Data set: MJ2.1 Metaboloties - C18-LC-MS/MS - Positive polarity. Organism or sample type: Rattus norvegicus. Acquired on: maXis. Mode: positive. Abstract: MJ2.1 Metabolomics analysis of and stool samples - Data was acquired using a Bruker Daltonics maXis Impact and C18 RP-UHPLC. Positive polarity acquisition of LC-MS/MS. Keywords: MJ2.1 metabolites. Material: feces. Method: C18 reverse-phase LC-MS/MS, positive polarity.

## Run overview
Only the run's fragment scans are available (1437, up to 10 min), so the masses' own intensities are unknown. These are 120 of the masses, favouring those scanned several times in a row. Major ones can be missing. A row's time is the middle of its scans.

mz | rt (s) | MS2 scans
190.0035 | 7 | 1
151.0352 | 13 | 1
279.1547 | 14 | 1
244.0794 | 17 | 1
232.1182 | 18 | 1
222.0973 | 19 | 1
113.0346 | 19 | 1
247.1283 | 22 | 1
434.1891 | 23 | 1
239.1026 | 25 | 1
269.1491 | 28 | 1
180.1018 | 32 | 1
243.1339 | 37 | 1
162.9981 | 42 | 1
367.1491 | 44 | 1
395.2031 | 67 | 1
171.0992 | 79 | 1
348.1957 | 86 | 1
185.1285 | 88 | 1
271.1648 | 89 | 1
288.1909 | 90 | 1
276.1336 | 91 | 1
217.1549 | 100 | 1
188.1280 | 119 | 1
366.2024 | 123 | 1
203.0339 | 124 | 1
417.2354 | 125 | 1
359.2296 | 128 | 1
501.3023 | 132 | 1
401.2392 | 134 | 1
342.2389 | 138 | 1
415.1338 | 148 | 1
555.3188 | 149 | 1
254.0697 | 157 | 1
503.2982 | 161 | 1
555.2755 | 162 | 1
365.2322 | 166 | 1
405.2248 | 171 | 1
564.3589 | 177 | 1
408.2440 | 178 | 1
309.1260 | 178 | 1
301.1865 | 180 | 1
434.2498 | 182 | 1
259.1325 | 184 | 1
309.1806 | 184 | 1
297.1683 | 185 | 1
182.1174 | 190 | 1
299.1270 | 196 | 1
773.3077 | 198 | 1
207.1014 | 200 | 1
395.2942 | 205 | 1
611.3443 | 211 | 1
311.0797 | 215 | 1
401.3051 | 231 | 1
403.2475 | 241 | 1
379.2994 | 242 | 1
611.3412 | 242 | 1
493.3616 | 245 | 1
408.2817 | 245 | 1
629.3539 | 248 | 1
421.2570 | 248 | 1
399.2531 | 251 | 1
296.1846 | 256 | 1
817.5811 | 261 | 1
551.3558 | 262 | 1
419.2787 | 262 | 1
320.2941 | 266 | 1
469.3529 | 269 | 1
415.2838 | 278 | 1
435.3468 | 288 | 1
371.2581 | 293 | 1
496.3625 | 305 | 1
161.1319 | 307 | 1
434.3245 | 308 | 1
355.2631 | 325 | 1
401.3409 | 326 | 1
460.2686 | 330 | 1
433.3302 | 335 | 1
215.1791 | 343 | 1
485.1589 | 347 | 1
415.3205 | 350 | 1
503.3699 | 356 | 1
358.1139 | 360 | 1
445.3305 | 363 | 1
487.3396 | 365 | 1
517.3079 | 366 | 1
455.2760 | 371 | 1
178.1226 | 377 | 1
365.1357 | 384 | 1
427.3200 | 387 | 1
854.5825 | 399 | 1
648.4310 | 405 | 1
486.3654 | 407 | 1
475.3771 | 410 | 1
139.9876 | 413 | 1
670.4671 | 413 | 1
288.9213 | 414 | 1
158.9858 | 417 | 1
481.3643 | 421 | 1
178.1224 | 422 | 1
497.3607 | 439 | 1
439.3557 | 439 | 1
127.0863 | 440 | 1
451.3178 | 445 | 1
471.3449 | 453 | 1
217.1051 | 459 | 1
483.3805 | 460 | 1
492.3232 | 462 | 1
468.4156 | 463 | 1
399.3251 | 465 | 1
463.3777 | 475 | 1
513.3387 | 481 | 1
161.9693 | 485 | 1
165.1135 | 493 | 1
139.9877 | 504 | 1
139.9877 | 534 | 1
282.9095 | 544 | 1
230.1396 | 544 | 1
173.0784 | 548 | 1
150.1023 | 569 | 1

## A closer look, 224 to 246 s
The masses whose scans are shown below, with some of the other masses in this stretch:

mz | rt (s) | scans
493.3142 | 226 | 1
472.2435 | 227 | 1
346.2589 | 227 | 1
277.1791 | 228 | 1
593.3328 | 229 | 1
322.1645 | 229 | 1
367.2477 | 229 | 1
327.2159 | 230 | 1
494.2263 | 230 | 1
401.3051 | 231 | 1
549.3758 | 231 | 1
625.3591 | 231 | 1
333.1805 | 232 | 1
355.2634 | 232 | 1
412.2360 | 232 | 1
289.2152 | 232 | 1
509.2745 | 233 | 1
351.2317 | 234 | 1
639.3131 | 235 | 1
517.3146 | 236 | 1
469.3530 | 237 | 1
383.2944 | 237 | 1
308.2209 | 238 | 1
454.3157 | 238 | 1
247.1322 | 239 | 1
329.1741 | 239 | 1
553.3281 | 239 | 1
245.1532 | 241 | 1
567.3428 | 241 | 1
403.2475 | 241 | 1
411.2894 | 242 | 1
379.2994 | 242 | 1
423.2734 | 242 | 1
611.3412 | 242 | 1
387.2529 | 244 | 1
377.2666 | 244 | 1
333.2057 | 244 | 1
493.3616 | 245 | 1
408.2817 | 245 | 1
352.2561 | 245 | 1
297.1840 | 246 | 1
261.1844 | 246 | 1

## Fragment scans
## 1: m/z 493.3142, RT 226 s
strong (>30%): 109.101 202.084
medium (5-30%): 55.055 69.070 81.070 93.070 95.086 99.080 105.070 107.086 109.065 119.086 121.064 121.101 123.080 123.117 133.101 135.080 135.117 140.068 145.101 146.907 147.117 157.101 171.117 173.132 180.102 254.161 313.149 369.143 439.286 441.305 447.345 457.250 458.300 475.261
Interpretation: Best ion formula, uncertain: C28H45O7+. This ion alone may not settle the call. Estimated probability 0.53.
Peak assignments:
  439.286: C28H39O4+ loss of 3 H2O
  173.132: C13H17+
  171.117: C13H15+
  157.101: C12H13+
  147.117: C11H15+
  145.101: C11H13+
  135.117: C10H15+
  135.080: C9H11O+
  133.101: C10H13+
  123.117: C9H15+
  123.080: C8H11O+
  121.101: C9H13+
  121.064: C8H9O+
  119.086: C9H11+
  109.101: C8H13+
  109.065: C7H9O+
  107.086: C8H11+
  105.070: C8H9+
  99.080: C6H11O+
  95.086: C7H11+
  93.070: C7H9+
  81.070: C6H9+
  69.070: C5H9+
  55.055: C4H7+

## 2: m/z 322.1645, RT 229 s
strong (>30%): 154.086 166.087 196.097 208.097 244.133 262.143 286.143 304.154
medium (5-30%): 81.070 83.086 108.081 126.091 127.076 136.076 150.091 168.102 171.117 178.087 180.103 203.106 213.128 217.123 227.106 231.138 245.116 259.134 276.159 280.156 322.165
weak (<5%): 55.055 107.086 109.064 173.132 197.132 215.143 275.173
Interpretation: C17H24NO5+; most likely C17H23NO5 as [M+H]+. No structure assigned. Estimated probability 0.72.
Peak assignments:
  322.165: C17H24NO5+ precursor
  304.154: C17H22NO4+ loss of H2O
  286.143: C17H20NO3+ loss of 2 H2O
  276.159: C16H22NO3+ loss of CH2O2
  262.143: C15H20NO3+ loss of C2H4O2
  259.134: C16H19O3+ loss of CH5NO2
  244.133: C15H18NO2+ loss of C2H6O3
  231.138: C15H19O2+ loss of C2H5NO3
  227.106: C15H15O2+
  217.123: C14H17O2+
  215.143: C15H19O+
  213.128: C15H17O+
  208.097: C11H14NO3+
  203.106: C13H15O2+
  197.132: C15H17+
  196.097: C10H14NO3+
  180.103: C10H14NO2+
  178.087: C10H12NO2+
  173.132: C13H17+
  171.117: C13H15+
  168.102: C9H14NO2+
  166.087: C9H12NO2+
  154.086: C8H12NO2+
  150.091: C9H12NO+
  136.076: C8H10NO+
  127.076: C7H11O2+
  126.091: C7H12NO+
  109.064: C7H9O+
  108.081: C7H10N+
  107.086: C8H11+
  83.086: C6H11+
  81.070: C6H9+
  55.055: C4H7+

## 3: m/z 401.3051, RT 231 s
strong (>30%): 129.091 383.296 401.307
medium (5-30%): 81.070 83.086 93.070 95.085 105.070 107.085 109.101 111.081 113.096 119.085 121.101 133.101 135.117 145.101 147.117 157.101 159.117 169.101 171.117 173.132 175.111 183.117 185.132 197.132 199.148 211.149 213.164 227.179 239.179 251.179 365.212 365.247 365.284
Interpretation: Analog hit: 9-acetyl-17-hydroxy-10,14-dimethyl-20-oxahexacyclo[11.9.0.0<2,10>.0<4,9>.0<14, 19>.0<19,21>]docosane | CC(=O)C12CCCCC1CC1C3CC4OC45CC(O)CCC5(C)C3CCC12C | [M+H]+ | delta +14.0157 | +CH2. (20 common, 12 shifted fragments) So [M+H]+ of C26H40O3. Treat the relationship as a lead only.
Peak assignments:
  401.307: C26H41O3+ precursor
  383.296: C26H39O2+ loss of H2O
  365.284: C26H37O+ loss of 2 H2O
  239.179: C18H23+
  227.179: C17H23+
  213.164: C16H21+
  211.149: C16H19+
  199.148: C15H19+
  197.132: C15H17+
  185.132: C14H17+
  183.117: C14H15+
  175.111: C12H15O+
  173.132: C13H17+
  171.117: C13H15+
  159.117: C12H15+
  157.101: C12H13+
  147.117: C11H15+
  145.101: C11H13+
  135.117: C10H15+
  133.101: C10H13+
  121.101: C9H13+
  119.085: C9H11+
  109.101: C8H13+
  107.085: C8H11+
  105.070: C8H9+
  95.085: C7H11+
  93.070: C7H9+
  81.070: C6H9+

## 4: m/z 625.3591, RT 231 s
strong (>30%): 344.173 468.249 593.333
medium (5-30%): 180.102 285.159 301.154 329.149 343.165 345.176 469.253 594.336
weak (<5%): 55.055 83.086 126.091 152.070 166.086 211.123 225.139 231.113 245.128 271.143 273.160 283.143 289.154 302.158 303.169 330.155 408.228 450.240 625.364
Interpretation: C34H49N4O7+; most likely C34H48N4O7 as [M+H]+. No structure assigned. Estimated probability 0.98. Class: Tetrapyrroles and derivatives.
Peak assignments:
  625.364: C34H49N4O7+ precursor
  593.333: C33H45N4O6+ loss of CH4O
  468.249: C26H34N3O5+
  344.173: C19H24N2O4+•
  343.165: C19H23N2O4+
  329.149: C18H21N2O4+
  301.154: C17H21N2O3+
  289.154: C16H21N2O3+
  285.159: C17H21N2O2+
  231.113: C13H15N2O2+
  180.102: C10H14NO2+

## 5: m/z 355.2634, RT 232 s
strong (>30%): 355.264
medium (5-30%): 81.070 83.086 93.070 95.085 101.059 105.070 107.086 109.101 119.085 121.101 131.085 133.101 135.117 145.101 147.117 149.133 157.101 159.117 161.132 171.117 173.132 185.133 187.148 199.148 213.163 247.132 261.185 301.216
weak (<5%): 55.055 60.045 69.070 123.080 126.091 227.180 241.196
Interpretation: Composition C24H35O2+; not identified further. Estimated probability 0.91. Class: Steroids and steroid derivatives.
Ranked candidates for C24H38O4 [M+H-2H2O]+:
  12alpha-hydroxy-3-oxo-5beta-cholan-24-oate, CC(CCC(=O)O)C1CCC2C3CCC4CC(=O)CCC4(C)C3CC(O)C12C 0.07
  CC(CCC(=O)O)C1CCC2C3CC(=O)C4CC(O)CCC4(C)C3CCC12C 0.06
  other 0.87
Peak assignments:
  355.264: C24H35O2+ precursor
  301.216: C20H29O2+ loss of C4H6
  261.185: C17H25O2+ loss of C7H10
  241.196: C18H25+
  227.180: C17H23+
  213.163: C16H21+
  199.148: C15H19+
  187.148: C14H19+
  185.133: C14H17+
  173.132: C13H17+
  171.117: C13H15+
  161.132: C12H17+
  159.117: C12H15+
  157.101: C12H13+
  149.133: C11H17+
  147.117: C11H15+
  145.101: C11H13+
  135.117: C10H15+
  133.101: C10H13+
  131.085: C10H11+
  123.080: C8H11O+
  121.101: C9H13+
  119.085: C9H11+
  109.101: C8H13+
  107.086: C8H11+
  105.070: C8H9+
  101.059: C5H9O2+
  95.085: C7H11+
  93.070: C7H9+
  83.086: C6H11+
  81.070: C6H9+
  69.070: C5H9+
  55.055: C4H7+

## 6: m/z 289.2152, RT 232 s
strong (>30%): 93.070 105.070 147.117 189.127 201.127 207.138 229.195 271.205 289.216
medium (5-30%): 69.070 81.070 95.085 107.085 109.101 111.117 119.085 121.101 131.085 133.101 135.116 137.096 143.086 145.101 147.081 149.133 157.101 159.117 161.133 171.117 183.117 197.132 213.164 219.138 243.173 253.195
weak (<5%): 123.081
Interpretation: Composition C19H29O2+; not identified further. Estimated probability 1.00.
Peak assignments:
  289.216: C19H29O2+ precursor
  271.205: C19H27O+ loss of H2O
  253.195: C19H25+ loss of 2 H2O
  243.173: C17H23O+ loss of C2H6O
  229.195: C17H25+ loss of C2H4O2
  219.138: C14H19O2+ loss of C5H10
  213.164: C16H21+ loss of C3H8O2
  207.138: C13H19O2+ loss of C6H10
  201.127: C14H17O+ loss of C5H12O
  189.127: C13H17O+
  171.117: C13H15+
  161.133: C12H17+
  159.117: C12H15+
  157.101: C12H13+
  149.133: C11H17+
  147.117: C11H15+
  147.081: C10H11O+
  145.101: C11H13+
  143.086: C11H11+
  137.096: C9H13O+
  135.116: C10H15+
  133.101: C10H13+
  131.085: C10H11+
  123.081: C8H11O+
  121.101: C9H13+
  119.085: C9H11+
  111.117: C8H15+
  109.101: C8H13+
  107.085: C8H11+
  105.070: C8H9+
  95.085: C7H11+
  93.070: C7H9+
  81.070: C6H9+
  69.070: C5H9+

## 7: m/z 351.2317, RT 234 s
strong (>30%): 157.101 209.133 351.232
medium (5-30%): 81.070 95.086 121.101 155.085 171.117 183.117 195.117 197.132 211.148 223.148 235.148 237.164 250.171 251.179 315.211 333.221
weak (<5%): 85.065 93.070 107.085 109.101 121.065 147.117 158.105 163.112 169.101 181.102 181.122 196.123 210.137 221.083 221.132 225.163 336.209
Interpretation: Composition C24H31O2+; not identified further. Estimated probability 0.96.
Peak assignments:
  351.232: C24H31O2+ precursor
  333.221: C24H29O+ loss of H2O
  315.211: C24H27+ loss of 2 H2O
  251.179: C19H23+
  237.164: C18H21+
  235.148: C18H19+
  225.163: C17H21+
  223.148: C17H19+
  221.132: C17H17+
  211.148: C16H19+
  209.133: C16H17+
  197.132: C15H17+
  195.117: C15H15+
  183.117: C14H15+
  181.122: C11H17O2+
  181.102: C14H13+
  171.117: C13H15+
  169.101: C13H13+
  163.112: C11H15O+
  157.101: C12H13+
  155.085: C12H11+
  121.101: C9H13+
  121.065: C8H9O+
  109.101: C8H13+
  107.085: C8H11+
  95.086: C7H11+
  85.065: C5H9O+
  81.070: C6H9+

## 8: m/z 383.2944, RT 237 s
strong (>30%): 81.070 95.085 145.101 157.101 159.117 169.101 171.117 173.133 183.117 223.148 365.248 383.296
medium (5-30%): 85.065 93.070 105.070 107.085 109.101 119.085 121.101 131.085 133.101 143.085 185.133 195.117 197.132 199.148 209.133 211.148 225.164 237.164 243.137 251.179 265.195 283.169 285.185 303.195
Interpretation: Composition C26H39O2+; not identified further. Estimated probability 1.00. Class: Steroids and steroid derivatives.
Peak assignments:
  383.296: C26H39O2+ precursor
  285.185: C19H25O2+ loss of C7H14
  283.169: C19H23O2+
  265.195: C20H25+
  251.179: C19H23+
  243.137: C16H19O2+
  237.164: C18H21+
  225.164: C17H21+
  223.148: C17H19+
  211.148: C16H19+
  209.133: C16H17+
  199.148: C15H19+
  197.132: C15H17+
  195.117: C15H15+
  185.133: C14H17+
  183.117: C14H15+
  173.133: C13H17+
  171.117: C13H15+
  169.101: C13H13+
  159.117: C12H15+
  157.101: C12H13+
  145.101: C11H13+
  143.085: C11H11+
  133.101: C10H13+
  131.085: C10H11+
  121.101: C9H13+
  119.085: C9H11+
  109.101: C8H13+
  107.085: C8H11+
  105.070: C8H9+
  95.085: C7H11+
  93.070: C7H9+
  85.065: C5H9O+
  81.070: C6H9+

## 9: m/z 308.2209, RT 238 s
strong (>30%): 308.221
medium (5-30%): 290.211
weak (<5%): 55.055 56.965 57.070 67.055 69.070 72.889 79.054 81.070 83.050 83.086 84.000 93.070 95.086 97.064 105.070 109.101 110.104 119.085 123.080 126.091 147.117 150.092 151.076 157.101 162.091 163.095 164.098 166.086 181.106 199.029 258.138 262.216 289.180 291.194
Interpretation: Composition C18H30NO3+; not identified further. Estimated probability 0.96.
Peak assignments:
  308.221: C18H30NO3+ precursor
  291.194: C18H27O3+ loss of NH3
  290.211: C18H28NO2+ loss of H2O
  262.216: C17H28NO+ loss of CH2O2
  166.086: C9H12NO2+
  162.091: C10H12NO+
  157.101: C12H13+
  151.076: C9H11O2+
  150.092: C9H12NO+
  147.117: C11H15+
  126.091: C7H12NO+
  123.080: C8H11O+
  119.085: C9H11+
  109.101: C8H13+
  105.070: C8H9+
  97.064: C6H9O+
  95.086: C7H11+
  93.070: C7H9+
  83.086: C6H11+
  83.050: C5H7O+
  81.070: C6H9+
  79.054: C6H7+
  69.070: C5H9+
  67.055: C5H7+
  57.070: C4H9+
  55.055: C4H7+

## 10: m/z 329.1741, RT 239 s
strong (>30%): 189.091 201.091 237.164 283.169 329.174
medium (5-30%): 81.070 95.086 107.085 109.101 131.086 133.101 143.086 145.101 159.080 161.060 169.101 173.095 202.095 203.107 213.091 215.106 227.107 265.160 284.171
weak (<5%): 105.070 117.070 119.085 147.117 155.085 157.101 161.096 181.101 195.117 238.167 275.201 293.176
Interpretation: Composition C20H25O4+; not identified further. Estimated probability 1.00.
Peak assignments:
  329.174: C20H25O4+ precursor
  283.169: C19H23O2+ loss of CH2O2
  265.160: C19H21O+ loss of CH2O2 + H2O
  237.164: C18H21+ loss of C2H4O4
  227.107: C15H15O2+
  215.106: C14H15O2+
  213.091: C14H13O2+
  203.107: C13H15O2+
  201.091: C13H13O2+
  189.091: C12H13O2+
  173.095: C12H13O+
  169.101: C13H13+
  161.060: C10H9O2+
  159.080: C11H11O+
  145.101: C11H13+
  143.086: C11H11+
  133.101: C10H13+
  131.086: C10H11+
  109.101: C8H13+
  107.085: C8H11+
  95.086: C7H11+
  81.070: C6H9+

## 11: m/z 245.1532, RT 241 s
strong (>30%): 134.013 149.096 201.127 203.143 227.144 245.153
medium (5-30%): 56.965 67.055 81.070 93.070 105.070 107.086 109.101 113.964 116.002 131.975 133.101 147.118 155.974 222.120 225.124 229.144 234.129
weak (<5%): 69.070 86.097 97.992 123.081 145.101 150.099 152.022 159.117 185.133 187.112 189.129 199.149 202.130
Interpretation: Composition C16H21O2+; not identified further. Estimated probability 0.98.
Peak assignments:
  245.153: C16H21O2+ precursor
  227.144: C16H19O+ loss of H2O
  203.143: C14H19O+ loss of C2H2O
  201.127: C14H17O+ loss of C2H4O
  187.112: C13H15O+ loss of C3H6O
  185.133: C14H17+ loss of C2H4O2
  159.117: C12H15+ loss of C4H6O2
  149.096: C10H13O+ loss of C6H8O
  147.118: C11H15+ loss of C5H6O2
  145.101: C11H13+
  133.101: C10H13+
  123.081: C8H11O+
  109.101: C8H13+
  107.086: C8H11+
  105.070: C8H9+
  93.070: C7H9+
  81.070: C6H9+
  69.070: C5H9+
  67.055: C5H7+

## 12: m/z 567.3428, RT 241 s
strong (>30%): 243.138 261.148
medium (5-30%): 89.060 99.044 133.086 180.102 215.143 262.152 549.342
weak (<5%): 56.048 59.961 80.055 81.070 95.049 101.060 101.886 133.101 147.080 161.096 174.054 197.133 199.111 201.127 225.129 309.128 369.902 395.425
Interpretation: By mass alone: 99.044 C5H7O2+, 89.060 C4H9O2+. Formula candidates: C33H47N2O6+, score 0.31. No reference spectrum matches.

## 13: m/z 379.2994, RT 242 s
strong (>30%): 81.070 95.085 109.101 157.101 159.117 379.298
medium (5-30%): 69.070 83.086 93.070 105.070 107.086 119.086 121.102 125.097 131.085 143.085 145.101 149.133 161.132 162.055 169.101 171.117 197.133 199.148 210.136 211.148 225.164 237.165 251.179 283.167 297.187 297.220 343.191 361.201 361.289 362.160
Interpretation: Best ion formula, uncertain: C27H39O+. Estimated probability 0.59.
Peak assignments:
  379.298: C27H39O+ precursor
  361.289: C27H37+ loss of H2O
  297.220: C21H29O+ loss of C6H10
  251.179: C19H23+
  237.165: C18H21+
  225.164: C17H21+
  211.148: C16H19+
  199.148: C15H19+
  197.133: C15H17+
  171.117: C13H15+
  169.101: C13H13+
  161.132: C12H17+
  159.117: C12H15+
  157.101: C12H13+
  149.133: C11H17+
  145.101: C11H13+
  143.085: C11H11+
  131.085: C10H11+
  125.097: C8H13O+
  121.102: C9H13+
  119.086: C9H11+
  109.101: C8H13+
  107.086: C8H11+
  105.070: C8H9+
  95.085: C7H11+
  93.070: C7H9+
  83.086: C6H11+
  81.070: C6H9+
  69.070: C5H9+

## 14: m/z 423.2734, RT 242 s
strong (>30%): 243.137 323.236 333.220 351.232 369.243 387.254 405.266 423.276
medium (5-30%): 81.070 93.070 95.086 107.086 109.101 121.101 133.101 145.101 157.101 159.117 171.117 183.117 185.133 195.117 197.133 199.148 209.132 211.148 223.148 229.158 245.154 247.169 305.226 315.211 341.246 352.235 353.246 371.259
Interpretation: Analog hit: 3a-7,12-diketo-cholanic-acid | CC(CCC(=O)O)C1CCC2C3C(=O)CC4CC(O)CCC4(C)C3CC(=O)C12C | [M+H]+ | delta +18.0106 | +H2O. 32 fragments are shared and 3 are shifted. Ion formula C24H39O6+. Probably water added: a hydrated form, or a less dehydrated ion of the same compound; the site is not known. The link is tentative.
Peak assignments:
  423.276: C24H39O6+ precursor
  387.254: C24H35O4+ loss of 2 H2O
  369.243: C24H33O3+ loss of 3 H2O
  351.232: C24H31O2+
  341.246: C23H33O2+
  323.236: C23H31O+
  305.226: C23H29+
  247.169: C16H23O2+
  245.154: C16H21O2+
  229.158: C16H21O+
  223.148: C17H19+
  211.148: C16H19+
  209.132: C16H17+
  199.148: C15H19+
  197.133: C15H17+
  195.117: C15H15+
  185.133: C14H17+
  183.117: C14H15+
  171.117: C13H15+
  159.117: C12H15+
  157.101: C12H13+
  145.101: C11H13+
  133.101: C10H13+
  121.101: C9H13+
  109.101: C8H13+
  107.086: C8H11+
  95.086: C7H11+
  93.070: C7H9+

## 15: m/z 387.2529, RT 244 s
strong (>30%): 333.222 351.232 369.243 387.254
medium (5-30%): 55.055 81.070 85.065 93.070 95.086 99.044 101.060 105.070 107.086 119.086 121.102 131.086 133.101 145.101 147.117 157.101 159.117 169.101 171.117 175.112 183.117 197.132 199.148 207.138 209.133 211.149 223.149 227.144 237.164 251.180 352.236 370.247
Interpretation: Level 3: related to the [M+H-H2O]+ ion of cholic acid, CC(CCC(=O)O)C1CCC2C3C(O)CC4CC(O)CCC4(C)C3CC(O)C12C, with -H4 (-4.0313 Da). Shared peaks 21, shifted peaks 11. That gives C24H35O4+. Treat the relationship as a lead only.
Peak assignments:
  387.254: C24H35O4+ precursor
  369.243: C24H33O3+ loss of H2O
  351.232: C24H31O2+ loss of 2 H2O
  333.222: C24H29O+ loss of 3 H2O
  237.164: C18H21+
  223.149: C17H19+
  211.149: C16H19+
  209.133: C16H17+
  199.148: C15H19+
  197.132: C15H17+
  183.117: C14H15+
  171.117: C13H15+
  169.101: C13H13+
  159.117: C12H15+
  157.101: C12H13+
  147.117: C11H15+
  145.101: C11H13+
  133.101: C10H13+
  131.086: C10H11+
  121.102: C9H13+
  119.086: C9H11+
  107.086: C8H11+
  105.070: C8H9+
  101.060: C5H9O2+
  99.044: C5H7O2+
  95.086: C7H11+
  93.070: C7H9+
  81.070: C6H9+
  55.055: C4H7+

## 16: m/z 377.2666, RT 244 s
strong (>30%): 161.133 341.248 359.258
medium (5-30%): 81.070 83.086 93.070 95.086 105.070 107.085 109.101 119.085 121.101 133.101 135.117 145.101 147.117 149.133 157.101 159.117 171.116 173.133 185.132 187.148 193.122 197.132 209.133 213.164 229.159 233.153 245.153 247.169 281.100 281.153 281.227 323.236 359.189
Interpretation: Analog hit: Digitoxigenin | CC12CCC(O)CC1CCC1C2CCC2(C)C(C3=CC(=O)OC3)CCC12O | [M+H]+ | delta +2.0157 | +H2. (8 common, 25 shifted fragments) Ion C23H37O4+, neutral C23H36O4. Treat the relationship as a lead only.
Peak assignments:
  359.258: C23H35O3+ loss of H2O
  341.248: C23H33O2+ loss of 2 H2O
  323.236: C23H31O+ loss of 3 H2O
  281.227: C21H29+
  247.169: C16H23O2+
  245.153: C16H21O2+
  233.153: C15H21O2+
  213.164: C16H21+
  197.132: C15H17+
  187.148: C14H19+
  185.132: C14H17+
  173.133: C13H17+
  171.116: C13H15+
  161.133: C12H17+
  159.117: C12H15+
  157.101: C12H13+
  149.133: C11H17+
  147.117: C11H15+
  145.101: C11H13+
  135.117: C10H15+
  133.101: C10H13+
  121.101: C9H13+
  119.085: C9H11+
  109.101: C8H13+
  107.085: C8H11+
  105.070: C8H9+
  95.086: C7H11+
  93.070: C7H9+
  83.086: C6H11+
  81.070: C6H9+

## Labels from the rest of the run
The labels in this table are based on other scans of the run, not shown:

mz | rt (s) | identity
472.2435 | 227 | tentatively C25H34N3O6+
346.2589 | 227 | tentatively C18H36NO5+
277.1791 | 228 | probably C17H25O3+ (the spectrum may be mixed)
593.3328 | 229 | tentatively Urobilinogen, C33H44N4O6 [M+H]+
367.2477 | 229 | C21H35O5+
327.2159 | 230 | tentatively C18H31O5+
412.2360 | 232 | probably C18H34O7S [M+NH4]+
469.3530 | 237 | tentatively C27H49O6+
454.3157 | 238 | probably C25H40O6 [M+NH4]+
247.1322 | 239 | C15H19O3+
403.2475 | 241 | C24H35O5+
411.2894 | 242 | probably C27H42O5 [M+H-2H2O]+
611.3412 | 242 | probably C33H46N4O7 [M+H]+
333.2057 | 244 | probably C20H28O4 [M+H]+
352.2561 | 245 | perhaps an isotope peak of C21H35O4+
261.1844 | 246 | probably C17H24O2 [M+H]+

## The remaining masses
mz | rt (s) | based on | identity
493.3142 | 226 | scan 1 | tentatively C28H45O7+
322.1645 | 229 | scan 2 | probably C17H23NO5 [M+H]+
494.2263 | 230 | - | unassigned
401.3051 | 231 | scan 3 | probably C26H40O3 [M+H]+
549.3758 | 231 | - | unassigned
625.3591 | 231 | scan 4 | probably C34H48N4O7 [M+H]+
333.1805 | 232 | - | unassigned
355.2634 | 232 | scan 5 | C24H35O2+
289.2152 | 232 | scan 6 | C19H29O2+
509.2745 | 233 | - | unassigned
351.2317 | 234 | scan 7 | C24H31O2+
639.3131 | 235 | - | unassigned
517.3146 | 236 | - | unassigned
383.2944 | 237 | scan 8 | C26H39O2+
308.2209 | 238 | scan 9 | C18H30NO3+
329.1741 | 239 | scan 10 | C20H25O4+
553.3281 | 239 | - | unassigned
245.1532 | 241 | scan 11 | C16H21O2+
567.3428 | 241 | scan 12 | unassigned
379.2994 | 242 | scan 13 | tentatively C27H39O+
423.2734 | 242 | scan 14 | C24H39O6+
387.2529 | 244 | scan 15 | C24H35O4+
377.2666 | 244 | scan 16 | probably C23H36O4 [M+H]+
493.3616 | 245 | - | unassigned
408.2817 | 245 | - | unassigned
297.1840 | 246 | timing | probably [M+H-2H2O]+ of the molecule that gives 333.2057 (C20H28O4)

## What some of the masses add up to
- At 244 s, 2 masses probably come from one molecule, C20H28O4: 333.2057 [M+H]+ and 297.1840 [M+H-2H2O]+.